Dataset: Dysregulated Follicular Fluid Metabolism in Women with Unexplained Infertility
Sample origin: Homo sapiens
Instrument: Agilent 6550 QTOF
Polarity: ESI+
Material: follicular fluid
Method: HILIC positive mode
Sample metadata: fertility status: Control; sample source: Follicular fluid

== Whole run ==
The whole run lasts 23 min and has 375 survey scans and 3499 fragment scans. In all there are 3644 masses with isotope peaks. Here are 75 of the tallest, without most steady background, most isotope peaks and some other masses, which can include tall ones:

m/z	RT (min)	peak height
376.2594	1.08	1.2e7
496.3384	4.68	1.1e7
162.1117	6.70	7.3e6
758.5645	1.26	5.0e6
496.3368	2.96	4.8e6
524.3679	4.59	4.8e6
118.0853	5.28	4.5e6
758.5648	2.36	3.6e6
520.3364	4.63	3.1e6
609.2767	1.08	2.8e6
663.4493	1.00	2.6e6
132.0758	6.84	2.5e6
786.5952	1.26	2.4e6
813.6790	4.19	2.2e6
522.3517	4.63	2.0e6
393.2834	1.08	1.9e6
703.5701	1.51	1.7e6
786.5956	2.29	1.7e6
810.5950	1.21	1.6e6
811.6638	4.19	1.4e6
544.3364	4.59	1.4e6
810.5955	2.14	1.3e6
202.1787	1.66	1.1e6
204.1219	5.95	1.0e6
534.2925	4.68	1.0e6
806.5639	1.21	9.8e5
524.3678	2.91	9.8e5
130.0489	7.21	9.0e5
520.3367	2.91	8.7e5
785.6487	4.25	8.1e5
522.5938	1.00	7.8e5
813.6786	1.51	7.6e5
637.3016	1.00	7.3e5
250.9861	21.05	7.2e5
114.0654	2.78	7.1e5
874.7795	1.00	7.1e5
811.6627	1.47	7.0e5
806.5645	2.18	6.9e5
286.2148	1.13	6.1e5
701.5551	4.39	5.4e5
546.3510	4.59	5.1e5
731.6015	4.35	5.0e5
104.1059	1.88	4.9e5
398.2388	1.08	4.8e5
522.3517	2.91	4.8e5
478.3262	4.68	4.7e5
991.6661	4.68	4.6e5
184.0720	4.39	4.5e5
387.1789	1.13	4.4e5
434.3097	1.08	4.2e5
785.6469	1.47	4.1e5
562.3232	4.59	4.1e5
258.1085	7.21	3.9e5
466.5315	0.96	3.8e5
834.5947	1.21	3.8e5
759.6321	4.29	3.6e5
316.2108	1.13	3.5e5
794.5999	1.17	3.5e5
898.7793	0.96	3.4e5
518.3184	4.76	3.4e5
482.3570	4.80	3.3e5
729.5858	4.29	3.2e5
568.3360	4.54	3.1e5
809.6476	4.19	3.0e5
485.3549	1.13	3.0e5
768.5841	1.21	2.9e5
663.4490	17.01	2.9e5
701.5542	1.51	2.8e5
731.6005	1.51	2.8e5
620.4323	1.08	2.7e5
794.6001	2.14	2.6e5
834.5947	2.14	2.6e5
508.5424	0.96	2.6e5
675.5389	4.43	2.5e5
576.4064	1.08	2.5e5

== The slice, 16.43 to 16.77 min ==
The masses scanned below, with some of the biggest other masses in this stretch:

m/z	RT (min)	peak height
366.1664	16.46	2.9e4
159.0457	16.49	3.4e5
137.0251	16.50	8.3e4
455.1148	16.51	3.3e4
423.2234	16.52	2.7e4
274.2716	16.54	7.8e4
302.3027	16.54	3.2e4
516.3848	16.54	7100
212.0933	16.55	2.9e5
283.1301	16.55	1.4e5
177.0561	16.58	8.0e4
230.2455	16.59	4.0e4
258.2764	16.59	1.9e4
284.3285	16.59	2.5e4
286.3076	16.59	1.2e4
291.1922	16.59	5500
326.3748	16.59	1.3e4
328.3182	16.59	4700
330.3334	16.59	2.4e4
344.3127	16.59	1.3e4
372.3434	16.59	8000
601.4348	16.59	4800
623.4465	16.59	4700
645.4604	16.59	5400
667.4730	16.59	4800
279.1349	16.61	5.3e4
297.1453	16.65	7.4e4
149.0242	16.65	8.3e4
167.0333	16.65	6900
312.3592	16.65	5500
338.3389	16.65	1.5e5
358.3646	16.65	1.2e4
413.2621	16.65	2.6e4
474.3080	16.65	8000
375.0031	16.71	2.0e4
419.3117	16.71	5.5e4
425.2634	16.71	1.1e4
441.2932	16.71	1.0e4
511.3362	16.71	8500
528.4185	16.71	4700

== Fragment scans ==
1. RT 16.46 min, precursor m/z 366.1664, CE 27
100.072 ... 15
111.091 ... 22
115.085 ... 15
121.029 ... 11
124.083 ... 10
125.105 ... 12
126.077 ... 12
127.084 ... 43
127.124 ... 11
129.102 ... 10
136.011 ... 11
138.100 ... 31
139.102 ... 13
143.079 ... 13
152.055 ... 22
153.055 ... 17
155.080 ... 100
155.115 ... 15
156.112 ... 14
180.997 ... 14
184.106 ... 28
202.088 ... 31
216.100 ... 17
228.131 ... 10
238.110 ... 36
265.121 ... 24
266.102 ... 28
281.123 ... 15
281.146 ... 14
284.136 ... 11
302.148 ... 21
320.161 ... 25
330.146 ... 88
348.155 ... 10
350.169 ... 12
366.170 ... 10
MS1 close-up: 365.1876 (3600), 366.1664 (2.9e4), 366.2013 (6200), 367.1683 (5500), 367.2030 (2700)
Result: Neutral losses: 2 H2O to 330.146, CH2O2 to 320.161. By mass alone: 156.112 C7H14N3O+, 155.080 C7H11N2O2+, 115.085 C5H11N2O+.

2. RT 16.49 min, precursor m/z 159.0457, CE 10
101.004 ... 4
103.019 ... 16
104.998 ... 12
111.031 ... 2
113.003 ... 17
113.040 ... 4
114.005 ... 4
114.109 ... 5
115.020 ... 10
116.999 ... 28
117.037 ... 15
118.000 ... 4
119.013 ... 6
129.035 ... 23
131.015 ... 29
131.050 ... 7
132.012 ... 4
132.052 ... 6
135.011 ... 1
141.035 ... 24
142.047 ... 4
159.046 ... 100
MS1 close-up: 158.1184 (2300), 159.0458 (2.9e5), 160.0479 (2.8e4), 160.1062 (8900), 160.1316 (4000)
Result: Neutral losses: H2O to 141.035, C2H4 to 131.015, CH2O to 129.035, C3H6 to 116.999. Tentative formulas, best first: C7H11O2S+ 0.49.

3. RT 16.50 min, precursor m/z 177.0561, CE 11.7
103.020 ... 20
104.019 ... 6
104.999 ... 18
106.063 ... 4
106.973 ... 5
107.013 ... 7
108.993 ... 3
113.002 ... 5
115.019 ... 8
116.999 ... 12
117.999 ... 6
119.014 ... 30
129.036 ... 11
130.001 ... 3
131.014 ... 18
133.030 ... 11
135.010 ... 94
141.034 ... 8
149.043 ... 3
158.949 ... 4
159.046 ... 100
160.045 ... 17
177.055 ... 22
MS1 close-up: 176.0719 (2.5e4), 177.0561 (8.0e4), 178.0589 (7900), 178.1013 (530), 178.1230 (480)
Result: Likely aluminium adduct ion: AlC5H12NO4+. (p = 0.73)

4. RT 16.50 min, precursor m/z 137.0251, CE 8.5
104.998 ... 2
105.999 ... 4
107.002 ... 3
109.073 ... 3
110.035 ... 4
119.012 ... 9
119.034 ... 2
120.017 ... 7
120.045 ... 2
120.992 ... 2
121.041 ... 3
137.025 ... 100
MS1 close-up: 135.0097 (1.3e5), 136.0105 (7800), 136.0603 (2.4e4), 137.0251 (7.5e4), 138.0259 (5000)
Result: Tentative composition C4H9O3S+. A better scan would help confirm this.

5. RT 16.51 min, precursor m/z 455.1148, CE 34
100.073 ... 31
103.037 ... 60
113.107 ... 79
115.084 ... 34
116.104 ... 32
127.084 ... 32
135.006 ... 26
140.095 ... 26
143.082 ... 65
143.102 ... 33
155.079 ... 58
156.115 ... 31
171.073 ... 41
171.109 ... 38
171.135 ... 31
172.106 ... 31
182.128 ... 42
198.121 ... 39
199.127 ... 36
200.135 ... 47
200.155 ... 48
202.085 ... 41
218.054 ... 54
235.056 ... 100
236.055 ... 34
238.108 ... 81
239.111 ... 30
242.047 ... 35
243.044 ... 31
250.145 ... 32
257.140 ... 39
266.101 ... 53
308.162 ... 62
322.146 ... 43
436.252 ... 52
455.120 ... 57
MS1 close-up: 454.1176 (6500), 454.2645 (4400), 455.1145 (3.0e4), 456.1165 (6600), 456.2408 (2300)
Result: By mass alone: 172.106 C7H14N3O2+.

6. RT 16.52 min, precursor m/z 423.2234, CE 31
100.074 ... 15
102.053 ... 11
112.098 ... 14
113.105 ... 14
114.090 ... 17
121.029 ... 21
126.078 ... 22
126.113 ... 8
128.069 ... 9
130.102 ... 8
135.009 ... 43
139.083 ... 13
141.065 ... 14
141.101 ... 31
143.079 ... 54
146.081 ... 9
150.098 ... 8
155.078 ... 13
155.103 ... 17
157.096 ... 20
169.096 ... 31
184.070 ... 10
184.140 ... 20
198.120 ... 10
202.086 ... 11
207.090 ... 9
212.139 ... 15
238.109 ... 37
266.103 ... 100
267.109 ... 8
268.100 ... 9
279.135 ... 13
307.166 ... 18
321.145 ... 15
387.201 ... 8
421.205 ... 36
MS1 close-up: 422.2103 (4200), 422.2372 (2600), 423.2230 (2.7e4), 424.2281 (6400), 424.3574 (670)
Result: By mass alone: 169.096 C8H13N2O2+, 157.096 C7H13N2O2+, 141.101 C7H13N2O+, 141.065 C6H9N2O2+, 114.090 C6H12NO+, 100.074 C5H10NO+.

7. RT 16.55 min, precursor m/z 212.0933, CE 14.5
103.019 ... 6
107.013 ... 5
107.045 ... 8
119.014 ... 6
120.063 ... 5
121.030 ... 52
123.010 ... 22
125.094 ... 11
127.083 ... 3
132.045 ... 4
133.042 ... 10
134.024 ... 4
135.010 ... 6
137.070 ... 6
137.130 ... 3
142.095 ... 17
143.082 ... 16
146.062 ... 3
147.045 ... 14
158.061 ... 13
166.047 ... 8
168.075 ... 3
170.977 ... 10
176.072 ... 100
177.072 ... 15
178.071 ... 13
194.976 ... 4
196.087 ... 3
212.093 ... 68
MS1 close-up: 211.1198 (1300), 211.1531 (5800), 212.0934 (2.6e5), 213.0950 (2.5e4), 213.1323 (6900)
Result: Neutral losses: 2 H2O to 176.072, 3 H2O to 158.061, C3H9NO2 to 121.030. Tentative formulas, best first: C7H18NO4S+ 0.49.

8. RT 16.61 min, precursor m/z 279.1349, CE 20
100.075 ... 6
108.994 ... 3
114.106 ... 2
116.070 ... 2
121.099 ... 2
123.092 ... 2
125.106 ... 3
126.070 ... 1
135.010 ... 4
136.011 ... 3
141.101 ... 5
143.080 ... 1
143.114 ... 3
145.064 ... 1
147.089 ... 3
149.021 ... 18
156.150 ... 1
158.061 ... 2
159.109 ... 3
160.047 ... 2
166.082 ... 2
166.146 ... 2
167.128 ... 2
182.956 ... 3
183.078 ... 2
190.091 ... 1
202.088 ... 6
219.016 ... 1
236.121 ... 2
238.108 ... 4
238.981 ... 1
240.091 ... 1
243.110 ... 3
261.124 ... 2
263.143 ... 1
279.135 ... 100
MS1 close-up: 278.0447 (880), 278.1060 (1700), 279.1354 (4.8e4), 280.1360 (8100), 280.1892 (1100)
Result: Neutral losses: H2O to 261.124. By mass alone: 141.101 C7H13N2O+, 125.106 C7H13N2+, 100.075 C5H10NO+.

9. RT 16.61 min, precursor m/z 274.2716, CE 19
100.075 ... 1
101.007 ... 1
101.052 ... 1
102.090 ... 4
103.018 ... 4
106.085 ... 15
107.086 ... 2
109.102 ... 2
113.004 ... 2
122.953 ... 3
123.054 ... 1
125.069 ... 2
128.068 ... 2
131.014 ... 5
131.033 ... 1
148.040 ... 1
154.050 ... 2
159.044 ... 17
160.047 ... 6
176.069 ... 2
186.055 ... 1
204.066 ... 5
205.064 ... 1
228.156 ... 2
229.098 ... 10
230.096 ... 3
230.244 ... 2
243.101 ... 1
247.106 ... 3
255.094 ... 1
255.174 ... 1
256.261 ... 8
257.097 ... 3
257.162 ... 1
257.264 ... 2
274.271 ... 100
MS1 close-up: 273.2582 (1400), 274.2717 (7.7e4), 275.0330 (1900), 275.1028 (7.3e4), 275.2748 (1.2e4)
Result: Ion C16H36NO2+, likely [M+H]+ of C16H35NO2; structure open.

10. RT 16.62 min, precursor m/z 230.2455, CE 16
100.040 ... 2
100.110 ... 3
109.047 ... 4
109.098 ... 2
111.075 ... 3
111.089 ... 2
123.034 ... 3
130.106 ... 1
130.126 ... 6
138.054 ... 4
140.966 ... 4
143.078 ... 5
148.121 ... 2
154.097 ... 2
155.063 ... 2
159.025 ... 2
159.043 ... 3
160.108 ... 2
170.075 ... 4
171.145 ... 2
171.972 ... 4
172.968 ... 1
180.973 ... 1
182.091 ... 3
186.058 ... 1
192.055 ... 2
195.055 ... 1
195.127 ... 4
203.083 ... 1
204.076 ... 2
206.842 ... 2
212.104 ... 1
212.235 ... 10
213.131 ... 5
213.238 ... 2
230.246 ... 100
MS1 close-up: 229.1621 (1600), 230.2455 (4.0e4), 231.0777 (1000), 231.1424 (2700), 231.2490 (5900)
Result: Tentative composition C14H32NO+. May be an in-source fragment.

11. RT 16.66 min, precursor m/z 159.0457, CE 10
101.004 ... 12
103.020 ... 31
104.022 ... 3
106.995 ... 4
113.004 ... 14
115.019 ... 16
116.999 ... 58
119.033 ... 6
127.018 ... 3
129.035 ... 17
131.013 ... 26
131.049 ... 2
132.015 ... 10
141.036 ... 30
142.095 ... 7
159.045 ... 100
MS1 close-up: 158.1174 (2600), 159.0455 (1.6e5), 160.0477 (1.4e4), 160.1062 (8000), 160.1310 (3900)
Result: Neutral losses: H2O to 141.036, C2H4 to 131.013, CH2O to 129.035, C3H6 to 116.999. Tentative formulas, best first: C7H11O2S+ 0.71. If C7H11O2S+: assigned product ions: 141.036 C7H9OS+, 129.035 C6H9OS+, 116.999 C4H5O2S+, 115.019 C5H7OS+, 113.004 C5H5OS+, 103.020 C4H7OS+, 101.004 C4H5OS+.

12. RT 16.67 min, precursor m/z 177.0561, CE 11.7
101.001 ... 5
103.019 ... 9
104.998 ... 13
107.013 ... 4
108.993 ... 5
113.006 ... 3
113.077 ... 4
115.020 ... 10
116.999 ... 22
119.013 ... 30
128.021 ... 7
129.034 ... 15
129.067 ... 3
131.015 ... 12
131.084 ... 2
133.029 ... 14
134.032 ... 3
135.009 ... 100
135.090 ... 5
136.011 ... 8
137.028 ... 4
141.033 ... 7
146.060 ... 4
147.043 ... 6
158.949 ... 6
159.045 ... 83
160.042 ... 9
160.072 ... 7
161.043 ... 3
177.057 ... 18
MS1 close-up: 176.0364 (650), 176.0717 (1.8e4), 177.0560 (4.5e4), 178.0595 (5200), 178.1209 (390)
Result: Likely aluminium adduct ion: AlC5H12NO4+. (p = 0.73)

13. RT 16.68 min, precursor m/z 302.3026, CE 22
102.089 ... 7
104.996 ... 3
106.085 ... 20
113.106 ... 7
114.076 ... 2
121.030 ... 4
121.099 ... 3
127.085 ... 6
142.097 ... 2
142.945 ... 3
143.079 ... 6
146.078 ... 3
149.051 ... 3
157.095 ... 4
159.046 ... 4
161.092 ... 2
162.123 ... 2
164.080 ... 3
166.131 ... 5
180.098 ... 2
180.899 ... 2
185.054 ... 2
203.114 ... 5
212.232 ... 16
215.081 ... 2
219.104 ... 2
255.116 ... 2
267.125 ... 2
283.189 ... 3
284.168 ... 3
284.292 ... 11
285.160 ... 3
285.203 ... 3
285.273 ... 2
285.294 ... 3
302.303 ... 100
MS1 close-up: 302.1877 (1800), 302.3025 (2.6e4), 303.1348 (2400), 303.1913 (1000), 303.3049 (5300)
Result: Tentative composition C18H40NO2+.

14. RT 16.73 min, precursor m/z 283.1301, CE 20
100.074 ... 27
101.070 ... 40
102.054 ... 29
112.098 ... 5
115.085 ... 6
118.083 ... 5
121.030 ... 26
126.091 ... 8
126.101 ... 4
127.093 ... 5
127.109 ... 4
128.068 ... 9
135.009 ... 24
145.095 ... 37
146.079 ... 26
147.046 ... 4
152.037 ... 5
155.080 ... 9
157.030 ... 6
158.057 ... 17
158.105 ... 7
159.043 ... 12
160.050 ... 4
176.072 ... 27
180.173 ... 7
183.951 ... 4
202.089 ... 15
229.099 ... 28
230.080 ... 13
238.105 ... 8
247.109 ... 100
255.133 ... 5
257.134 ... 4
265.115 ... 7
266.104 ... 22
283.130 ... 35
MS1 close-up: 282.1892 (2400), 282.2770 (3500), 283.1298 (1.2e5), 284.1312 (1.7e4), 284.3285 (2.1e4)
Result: Ion C10H23N2O5S+, likely [M+H]+ of C10H22N2O5S; structure open. (p = 0.75).
Fragment ions: 100.074 = C5H10NO+; 101.070 = C4H9N2O+; 102.054 = C4H8NO2+; 115.085 = C5H11N2O+; 121.030 = C4H9O2S+; 135.009 = C4H7O3S+; 145.095 = C6H13N2O2+; 146.079 = C6H12NO3+; 147.046 = C6H11O2S+; 155.080 = C7H11N2O2+; 157.030 = C7H9O2S+; 176.072 = C7H14NO2S+; 247.109 = C10H19N2O3S+; 283.130 = precursor

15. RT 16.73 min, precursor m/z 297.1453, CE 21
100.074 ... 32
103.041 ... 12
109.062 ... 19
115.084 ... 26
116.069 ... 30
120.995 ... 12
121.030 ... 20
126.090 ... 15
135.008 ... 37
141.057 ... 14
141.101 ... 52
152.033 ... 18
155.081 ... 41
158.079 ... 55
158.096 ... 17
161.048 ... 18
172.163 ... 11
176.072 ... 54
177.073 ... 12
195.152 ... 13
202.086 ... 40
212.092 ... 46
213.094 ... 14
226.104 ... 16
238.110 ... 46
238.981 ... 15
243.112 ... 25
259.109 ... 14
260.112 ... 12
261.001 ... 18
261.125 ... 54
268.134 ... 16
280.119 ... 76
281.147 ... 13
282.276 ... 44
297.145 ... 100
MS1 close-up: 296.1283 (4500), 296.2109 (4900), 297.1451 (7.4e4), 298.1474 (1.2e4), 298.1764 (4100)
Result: Neutral losses: NH3 to 280.119, 2 H2O to 261.125. By mass alone: 141.101 C7H13N2O+, 126.090 C7H12NO+. Tentative formulas, best first: C11H25N2O5S+ 0.29.

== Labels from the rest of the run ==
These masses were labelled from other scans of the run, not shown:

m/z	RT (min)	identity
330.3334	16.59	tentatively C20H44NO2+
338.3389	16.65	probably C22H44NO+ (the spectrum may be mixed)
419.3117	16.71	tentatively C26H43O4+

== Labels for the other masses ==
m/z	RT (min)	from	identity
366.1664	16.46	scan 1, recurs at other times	unlabelled (perhaps background, or a peak's tail)
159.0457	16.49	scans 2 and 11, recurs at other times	unlabelled (perhaps background, or a peak's tail)
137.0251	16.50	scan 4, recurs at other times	tentatively C4H9O3S+ (perhaps background, or a peak's tail)
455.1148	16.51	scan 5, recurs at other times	unlabelled (perhaps background, or a peak's tail)
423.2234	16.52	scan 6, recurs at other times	unlabelled (perhaps background, or a peak's tail)
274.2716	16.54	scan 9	probably C16H35NO2 [M+H]+
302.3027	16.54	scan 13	tentatively C18H40NO2+
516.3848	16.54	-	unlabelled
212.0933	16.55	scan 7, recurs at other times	unlabelled (perhaps background, or a peak's tail)
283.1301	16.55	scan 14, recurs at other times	probably C10H22N2O5S [M+H]+ (perhaps background, or a peak's tail)
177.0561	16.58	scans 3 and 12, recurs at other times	probably an aluminium adduct ion (perhaps background, or a peak's tail)
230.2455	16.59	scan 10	tentatively C14H32NO+
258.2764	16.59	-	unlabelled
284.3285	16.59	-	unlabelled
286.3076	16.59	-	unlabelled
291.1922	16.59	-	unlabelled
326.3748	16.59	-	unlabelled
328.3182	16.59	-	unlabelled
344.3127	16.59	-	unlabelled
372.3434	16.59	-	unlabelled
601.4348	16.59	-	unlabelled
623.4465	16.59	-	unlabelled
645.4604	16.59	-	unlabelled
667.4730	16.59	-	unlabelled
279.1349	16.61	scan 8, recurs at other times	unlabelled (perhaps background, or a peak's tail)
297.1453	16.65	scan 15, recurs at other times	unlabelled (perhaps background, or a peak's tail)
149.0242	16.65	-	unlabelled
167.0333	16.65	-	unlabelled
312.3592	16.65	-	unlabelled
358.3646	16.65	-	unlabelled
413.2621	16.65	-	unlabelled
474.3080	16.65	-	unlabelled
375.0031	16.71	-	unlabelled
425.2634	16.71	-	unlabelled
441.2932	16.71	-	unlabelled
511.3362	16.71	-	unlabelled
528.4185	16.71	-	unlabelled